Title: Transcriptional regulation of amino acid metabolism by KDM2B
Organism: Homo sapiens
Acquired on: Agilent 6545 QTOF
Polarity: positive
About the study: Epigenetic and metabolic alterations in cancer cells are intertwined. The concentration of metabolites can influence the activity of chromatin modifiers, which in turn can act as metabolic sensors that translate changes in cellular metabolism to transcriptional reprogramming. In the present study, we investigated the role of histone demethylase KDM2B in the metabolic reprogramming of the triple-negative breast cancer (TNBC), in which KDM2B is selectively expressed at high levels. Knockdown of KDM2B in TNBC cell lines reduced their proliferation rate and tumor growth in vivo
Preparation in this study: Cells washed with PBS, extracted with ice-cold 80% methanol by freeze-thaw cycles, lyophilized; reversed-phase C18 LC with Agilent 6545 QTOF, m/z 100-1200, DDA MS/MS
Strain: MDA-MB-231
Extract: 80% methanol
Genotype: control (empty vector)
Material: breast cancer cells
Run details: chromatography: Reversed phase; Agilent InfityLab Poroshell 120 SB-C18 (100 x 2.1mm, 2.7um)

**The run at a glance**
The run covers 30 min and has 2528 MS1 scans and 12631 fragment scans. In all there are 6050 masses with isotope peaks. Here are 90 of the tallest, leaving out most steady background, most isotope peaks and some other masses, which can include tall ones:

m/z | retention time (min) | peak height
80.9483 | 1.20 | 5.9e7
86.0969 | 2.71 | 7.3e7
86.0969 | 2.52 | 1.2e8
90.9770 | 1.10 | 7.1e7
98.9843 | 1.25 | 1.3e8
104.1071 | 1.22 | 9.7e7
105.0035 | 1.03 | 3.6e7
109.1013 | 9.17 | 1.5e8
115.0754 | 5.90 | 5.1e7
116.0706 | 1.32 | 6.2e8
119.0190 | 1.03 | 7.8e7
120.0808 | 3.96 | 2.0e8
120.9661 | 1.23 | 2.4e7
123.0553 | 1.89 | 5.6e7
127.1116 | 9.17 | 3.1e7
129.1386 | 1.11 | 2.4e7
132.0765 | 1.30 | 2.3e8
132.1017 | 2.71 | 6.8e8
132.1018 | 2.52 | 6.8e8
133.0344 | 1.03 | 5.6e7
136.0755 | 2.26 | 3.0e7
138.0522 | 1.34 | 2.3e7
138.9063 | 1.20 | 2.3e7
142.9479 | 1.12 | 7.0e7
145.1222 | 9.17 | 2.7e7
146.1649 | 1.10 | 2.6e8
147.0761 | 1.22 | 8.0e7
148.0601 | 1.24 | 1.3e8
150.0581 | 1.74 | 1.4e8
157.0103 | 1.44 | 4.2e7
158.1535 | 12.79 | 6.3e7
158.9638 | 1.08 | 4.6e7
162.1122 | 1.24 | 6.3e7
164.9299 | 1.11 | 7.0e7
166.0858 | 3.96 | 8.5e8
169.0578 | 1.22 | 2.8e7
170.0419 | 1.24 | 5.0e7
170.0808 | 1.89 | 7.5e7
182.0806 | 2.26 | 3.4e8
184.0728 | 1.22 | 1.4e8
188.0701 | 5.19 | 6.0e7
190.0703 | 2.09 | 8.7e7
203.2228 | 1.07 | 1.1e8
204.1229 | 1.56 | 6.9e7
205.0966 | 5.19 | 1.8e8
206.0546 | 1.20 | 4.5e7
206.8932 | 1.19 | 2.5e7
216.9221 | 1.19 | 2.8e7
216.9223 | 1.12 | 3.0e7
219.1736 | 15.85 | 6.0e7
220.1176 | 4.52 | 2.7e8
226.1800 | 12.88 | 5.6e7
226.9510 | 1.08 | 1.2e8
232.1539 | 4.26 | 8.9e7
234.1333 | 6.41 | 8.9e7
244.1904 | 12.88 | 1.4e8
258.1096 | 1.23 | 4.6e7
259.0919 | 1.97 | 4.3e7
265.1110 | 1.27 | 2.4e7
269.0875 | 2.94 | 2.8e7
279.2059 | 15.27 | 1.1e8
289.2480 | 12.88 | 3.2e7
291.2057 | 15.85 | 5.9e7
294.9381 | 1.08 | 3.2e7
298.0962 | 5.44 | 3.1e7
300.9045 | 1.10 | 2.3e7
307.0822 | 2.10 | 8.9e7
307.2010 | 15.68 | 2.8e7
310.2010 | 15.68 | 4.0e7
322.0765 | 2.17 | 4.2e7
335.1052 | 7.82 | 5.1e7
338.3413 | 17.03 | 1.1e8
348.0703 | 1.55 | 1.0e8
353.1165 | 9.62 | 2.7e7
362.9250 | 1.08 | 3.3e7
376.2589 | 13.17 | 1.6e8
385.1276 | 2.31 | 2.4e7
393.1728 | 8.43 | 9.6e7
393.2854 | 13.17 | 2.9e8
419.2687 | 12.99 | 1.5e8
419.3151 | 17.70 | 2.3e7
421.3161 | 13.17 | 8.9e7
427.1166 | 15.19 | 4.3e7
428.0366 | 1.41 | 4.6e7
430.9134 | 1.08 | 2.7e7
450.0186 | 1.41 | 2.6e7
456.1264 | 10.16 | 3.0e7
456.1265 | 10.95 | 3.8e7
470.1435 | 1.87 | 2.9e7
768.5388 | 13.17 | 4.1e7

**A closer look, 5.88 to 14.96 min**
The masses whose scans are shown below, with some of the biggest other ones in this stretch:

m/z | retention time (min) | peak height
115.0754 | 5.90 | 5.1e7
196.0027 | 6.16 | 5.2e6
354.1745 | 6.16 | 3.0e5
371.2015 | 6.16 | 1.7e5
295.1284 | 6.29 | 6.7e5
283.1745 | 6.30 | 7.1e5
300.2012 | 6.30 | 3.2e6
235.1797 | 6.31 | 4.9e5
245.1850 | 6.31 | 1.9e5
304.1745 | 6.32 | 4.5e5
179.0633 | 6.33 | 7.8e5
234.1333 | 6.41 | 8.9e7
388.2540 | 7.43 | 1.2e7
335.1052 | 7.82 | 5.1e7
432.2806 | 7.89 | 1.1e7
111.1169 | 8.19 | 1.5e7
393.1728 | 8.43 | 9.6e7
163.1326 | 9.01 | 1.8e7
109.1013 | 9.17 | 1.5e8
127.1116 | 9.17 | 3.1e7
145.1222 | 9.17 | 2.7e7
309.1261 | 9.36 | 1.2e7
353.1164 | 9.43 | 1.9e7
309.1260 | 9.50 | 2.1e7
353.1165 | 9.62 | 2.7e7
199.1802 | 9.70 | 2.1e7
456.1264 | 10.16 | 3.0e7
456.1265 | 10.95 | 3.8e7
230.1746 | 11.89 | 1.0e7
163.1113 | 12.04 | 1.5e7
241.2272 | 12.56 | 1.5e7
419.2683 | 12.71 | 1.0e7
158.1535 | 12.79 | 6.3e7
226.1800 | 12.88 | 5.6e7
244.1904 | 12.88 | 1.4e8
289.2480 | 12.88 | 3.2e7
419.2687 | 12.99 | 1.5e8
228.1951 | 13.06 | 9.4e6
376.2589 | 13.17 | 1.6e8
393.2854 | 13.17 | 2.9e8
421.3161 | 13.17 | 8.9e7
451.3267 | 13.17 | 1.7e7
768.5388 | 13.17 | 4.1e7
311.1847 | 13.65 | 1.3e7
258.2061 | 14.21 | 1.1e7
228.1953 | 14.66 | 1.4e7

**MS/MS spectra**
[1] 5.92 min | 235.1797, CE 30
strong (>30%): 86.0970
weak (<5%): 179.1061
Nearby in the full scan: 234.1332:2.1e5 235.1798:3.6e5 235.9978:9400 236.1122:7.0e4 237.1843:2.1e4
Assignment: Likely formula C14H22N2O ([M+H]+, ion C14H23N2O+).

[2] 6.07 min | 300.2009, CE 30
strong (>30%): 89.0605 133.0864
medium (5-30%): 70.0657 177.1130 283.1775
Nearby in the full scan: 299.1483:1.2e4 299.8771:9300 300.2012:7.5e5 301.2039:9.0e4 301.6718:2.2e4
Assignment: C12H26O7, seen as [M+NH4]+; assigned to Hexaethylene glycol, OCCOCCOCCOCCOCCOCCO.
Ranked candidates for C12H26O7 [M+NH4]+: Hexaethylene glycol, OCCOCCOCCOCCOCCOCCO: 94%; not listed: 6%

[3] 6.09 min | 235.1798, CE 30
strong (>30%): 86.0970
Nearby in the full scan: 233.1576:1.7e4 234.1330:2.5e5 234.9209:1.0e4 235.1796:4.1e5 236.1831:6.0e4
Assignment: Likely formula C14H22N2O ([M+H]+, ion C14H23N2O+).

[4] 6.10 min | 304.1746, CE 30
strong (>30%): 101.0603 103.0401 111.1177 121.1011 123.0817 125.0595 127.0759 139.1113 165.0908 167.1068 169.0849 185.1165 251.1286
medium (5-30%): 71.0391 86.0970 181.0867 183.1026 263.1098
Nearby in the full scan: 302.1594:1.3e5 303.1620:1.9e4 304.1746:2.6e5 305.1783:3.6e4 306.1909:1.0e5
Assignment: Composition C14H26NO6+; not identified further.

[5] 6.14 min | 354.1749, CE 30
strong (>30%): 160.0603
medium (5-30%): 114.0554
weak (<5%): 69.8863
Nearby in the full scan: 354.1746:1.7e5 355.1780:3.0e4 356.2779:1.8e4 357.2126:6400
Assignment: Assigned ions: 160.0603 C6H10NO4+, 114.0554 C5H8NO2+. Tentatively O=C(O)COCC(=O)NCCOCCOCCOCCOCCO (C14H27NO9, [M+H]+). Likely class: Carboxylic acids and derivatives.
Ranked candidates for C14H27NO9 [M+H]+: O=C(O)COCC(=O)NCCOCCOCCOCCOCCO: 51%; not listed: 49%

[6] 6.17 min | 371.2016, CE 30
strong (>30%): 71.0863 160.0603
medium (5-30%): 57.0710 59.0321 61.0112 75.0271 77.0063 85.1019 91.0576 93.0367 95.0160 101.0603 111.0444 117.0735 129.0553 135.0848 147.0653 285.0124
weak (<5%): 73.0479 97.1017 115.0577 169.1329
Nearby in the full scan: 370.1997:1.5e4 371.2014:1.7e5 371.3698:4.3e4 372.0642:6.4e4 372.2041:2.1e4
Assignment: Elutes with scan 5, and together they fit one molecule, C14H27NO9, as [M+H]+ there and [M+NH4]+ here. That would make the ion C14H31N2O9+.

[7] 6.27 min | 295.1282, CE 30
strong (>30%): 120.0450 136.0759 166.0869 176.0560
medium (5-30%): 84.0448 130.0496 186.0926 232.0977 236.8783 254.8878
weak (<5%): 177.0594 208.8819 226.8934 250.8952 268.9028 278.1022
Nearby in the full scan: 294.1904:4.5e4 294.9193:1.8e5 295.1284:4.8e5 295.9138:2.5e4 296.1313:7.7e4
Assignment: Likely formula C14H18N2O5 ([M+H]+, ion C14H19N2O5+). Likely class: Carboxylic acids and derivatives.
Ranked candidates for C14H18N2O5 [M+H]+: Glutamylphenylalanine, NC(CCC(=O)NC(Cc1ccccc1)C(=O)O)C(=O)O: 36%; not listed: 64%

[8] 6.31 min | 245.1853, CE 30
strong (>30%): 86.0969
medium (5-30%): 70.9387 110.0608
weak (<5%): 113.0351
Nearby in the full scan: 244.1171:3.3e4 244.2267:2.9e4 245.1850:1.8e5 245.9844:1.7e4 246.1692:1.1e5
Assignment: Likely formula C12H24N2O3 ([M+H]+, ion C12H25N2O3+). Likely class: Carboxylic acids and derivatives.
Ranked candidates for C12H24N2O3 [M+H]+: Isoleucylisoleucine, CCC(C)C(N)C(=O)NC(C(=O)O)C(C)CC: 6%; Leucylleucine, CC(C)CC(N)C(=O)NC(CC(C)C)C(=O)O: 5%; H-Leu-Ile-OH, CCC(C)C(NC(=O)C(N)CC(C)C)C(=O)O: 5%; H-Ile-Leu-OH, CCC(C)C(N)C(=O)NC(CC(C)C)C(=O)O: 4%; not listed: 80%

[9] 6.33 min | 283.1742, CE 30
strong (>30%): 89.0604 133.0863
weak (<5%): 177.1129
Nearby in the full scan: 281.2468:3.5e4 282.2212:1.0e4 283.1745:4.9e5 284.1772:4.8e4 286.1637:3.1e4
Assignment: This mass peaks at the same time as that of scan 2, and together they fit one molecule, C12H26O7, as [M+NH4]+ there and [M+H]+ here. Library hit: Hexaethylene glycol; C12H26O7; [M+H]+; OCCOCCOCCOCCOCCOCCO. A positional isomer or stereoisomer could give the same spectrum. (Organooxygen compounds)

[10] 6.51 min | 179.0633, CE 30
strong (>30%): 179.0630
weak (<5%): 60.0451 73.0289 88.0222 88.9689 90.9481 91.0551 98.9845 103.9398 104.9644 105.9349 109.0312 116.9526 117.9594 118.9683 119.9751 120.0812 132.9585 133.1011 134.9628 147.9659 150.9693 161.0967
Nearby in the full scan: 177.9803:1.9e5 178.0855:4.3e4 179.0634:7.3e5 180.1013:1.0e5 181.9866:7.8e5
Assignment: Likely inorganic or metal-containing ion. A better scan would help confirm this.

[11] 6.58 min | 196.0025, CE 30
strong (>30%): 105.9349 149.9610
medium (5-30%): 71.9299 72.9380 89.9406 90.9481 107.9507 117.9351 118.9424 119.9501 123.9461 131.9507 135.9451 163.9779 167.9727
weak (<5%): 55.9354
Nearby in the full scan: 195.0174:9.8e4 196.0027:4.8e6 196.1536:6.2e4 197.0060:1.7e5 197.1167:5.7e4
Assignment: Likely inorganic or metal-containing ion.

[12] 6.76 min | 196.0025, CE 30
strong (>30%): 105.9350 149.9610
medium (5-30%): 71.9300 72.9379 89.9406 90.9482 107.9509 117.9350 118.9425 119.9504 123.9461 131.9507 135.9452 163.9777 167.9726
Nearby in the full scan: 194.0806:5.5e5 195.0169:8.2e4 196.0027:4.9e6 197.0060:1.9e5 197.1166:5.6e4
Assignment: Likely inorganic or metal-containing ion.

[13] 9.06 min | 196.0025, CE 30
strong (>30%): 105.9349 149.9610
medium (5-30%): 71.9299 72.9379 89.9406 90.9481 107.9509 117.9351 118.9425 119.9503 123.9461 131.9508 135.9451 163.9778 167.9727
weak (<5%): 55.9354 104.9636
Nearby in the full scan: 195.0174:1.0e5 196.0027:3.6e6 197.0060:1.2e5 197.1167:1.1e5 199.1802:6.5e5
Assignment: Likely inorganic or metal-containing ion.

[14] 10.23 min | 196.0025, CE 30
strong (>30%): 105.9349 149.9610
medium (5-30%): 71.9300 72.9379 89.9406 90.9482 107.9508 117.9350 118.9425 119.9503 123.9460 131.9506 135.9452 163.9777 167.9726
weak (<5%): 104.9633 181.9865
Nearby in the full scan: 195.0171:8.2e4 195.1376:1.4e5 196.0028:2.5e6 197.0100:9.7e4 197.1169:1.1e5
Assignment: Likely inorganic or metal-containing ion.

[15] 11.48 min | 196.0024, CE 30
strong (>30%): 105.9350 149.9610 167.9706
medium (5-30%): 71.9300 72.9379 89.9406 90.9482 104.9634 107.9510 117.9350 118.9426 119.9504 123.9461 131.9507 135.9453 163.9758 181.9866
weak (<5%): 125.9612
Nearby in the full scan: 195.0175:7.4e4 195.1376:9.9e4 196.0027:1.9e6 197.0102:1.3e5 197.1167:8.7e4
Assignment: Likely inorganic or metal-containing ion.

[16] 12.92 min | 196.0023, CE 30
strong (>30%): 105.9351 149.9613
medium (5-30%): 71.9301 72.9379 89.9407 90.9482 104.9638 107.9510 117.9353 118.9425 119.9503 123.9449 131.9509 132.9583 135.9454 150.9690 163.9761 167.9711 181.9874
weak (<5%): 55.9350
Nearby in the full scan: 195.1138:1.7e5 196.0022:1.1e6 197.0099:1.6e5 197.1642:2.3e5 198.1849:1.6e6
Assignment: Likely inorganic or metal-containing ion.

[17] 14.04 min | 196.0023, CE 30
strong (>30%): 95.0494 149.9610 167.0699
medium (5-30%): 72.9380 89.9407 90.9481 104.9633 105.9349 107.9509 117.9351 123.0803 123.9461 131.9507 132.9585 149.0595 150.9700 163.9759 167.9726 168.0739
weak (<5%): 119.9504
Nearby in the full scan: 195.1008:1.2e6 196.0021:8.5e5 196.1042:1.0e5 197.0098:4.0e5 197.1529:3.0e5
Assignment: Likely inorganic or metal-containing ion.

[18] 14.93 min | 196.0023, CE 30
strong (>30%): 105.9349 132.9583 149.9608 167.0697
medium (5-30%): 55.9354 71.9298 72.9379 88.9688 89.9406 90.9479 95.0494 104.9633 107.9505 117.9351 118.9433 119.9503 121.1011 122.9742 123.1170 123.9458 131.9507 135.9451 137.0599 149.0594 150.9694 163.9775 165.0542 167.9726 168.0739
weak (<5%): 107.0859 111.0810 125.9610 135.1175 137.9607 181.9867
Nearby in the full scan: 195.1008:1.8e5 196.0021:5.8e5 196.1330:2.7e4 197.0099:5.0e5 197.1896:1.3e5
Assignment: Likely inorganic or metal-containing ion.

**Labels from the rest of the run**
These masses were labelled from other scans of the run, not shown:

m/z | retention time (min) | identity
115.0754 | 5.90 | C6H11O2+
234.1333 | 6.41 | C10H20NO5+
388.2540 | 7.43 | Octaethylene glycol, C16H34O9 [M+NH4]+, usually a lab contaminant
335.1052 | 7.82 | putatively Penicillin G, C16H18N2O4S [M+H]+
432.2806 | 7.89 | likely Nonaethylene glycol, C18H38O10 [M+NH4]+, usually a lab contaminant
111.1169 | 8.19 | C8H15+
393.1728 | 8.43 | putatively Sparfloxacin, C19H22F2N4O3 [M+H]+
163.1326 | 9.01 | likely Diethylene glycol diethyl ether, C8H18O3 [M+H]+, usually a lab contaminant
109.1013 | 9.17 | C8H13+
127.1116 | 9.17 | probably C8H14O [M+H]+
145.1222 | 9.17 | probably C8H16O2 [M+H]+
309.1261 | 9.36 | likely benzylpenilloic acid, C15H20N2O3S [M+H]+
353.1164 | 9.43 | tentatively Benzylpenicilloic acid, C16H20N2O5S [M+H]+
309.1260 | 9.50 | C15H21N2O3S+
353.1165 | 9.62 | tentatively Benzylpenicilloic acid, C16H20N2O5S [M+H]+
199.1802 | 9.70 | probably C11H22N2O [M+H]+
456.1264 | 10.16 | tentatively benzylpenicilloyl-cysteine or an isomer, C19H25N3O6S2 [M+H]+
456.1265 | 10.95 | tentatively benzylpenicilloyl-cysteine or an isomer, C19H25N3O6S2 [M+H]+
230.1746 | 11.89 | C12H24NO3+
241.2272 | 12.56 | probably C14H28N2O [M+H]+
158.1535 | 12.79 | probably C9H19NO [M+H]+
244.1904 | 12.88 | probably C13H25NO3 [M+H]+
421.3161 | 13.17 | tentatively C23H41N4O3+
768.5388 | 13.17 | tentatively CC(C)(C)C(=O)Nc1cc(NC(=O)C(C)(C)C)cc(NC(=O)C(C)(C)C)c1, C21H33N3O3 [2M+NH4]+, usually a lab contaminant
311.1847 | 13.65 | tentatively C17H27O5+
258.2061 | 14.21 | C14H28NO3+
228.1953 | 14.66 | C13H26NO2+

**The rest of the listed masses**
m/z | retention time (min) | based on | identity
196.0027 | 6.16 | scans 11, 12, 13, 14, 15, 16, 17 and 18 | probably an inorganic or metal-containing ion
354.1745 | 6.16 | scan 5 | tentatively O=C(O)COCC(=O)NCCOCCOCCOCCOCCO, C14H27NO9 [M+H]+, usually a lab contaminant
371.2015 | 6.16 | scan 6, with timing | probably [M+NH4]+ of the molecule that gives 354.1745 (tentatively O=C(O)COCC(=O)NCCOCCOCCOCCOCCO), usually a lab contaminant
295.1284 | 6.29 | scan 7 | probably C14H18N2O5 [M+H]+
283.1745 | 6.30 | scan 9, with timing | probably [M+H]+ of the molecule that gives 300.2012 (Hexaethylene glycol), usually a lab contaminant
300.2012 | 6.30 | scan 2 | Hexaethylene glycol, C12H26O7 [M+NH4]+, usually a lab contaminant
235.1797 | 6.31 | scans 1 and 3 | probably C14H22N2O [M+H]+
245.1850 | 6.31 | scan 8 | probably C12H24N2O3 [M+H]+
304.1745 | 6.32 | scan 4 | C14H26NO6+
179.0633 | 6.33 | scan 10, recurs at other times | probably an inorganic or metal-containing ion (perhaps background, or a peak's tail)
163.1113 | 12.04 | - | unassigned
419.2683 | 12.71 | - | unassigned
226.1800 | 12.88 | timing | probably [M+H-H2O]+ of the molecule that gives 244.1904 (C13H25NO3)
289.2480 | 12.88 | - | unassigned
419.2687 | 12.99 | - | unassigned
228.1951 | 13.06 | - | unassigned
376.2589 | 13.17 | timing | probably [M+H]+ of the molecule that gives 768.5388 (C21H33N3O3), usually a lab contaminant
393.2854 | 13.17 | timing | probably [M+NH4]+ of the molecule that gives 768.5388 (C21H33N3O3), usually a lab contaminant
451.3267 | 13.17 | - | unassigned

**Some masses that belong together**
- At 6.16 min, 2 masses probably come from one molecule, tentatively O=C(O)COCC(=O)NCCOCCOCCOCCOCCO (C14H27NO9), usually a lab contaminant: 354.1745 [M+H]+ and 371.2015 [M+NH4]+.
- At 6.30 min, 2 masses probably come from one molecule, Hexaethylene glycol (C12H26O7), usually a lab contaminant: 300.2012 [M+NH4]+ and 283.1745 [M+H]+.
- At 12.88 min, 2 masses probably come from one molecule, C13H25NO3: 244.1904 [M+H]+ and 226.1800 [M+H-H2O]+.
- At 13.17 min, 3 masses probably come from one molecule, tentatively CC(C)(C)C(=O)Nc1cc(NC(=O)C(C)(C)C)cc(NC(=O)C(C)(C)C)c1 (C21H33N3O3), usually a lab contaminant: 768.5388 [2M+NH4]+, 376.2589 [M+H]+ and 393.2854 [M+NH4]+.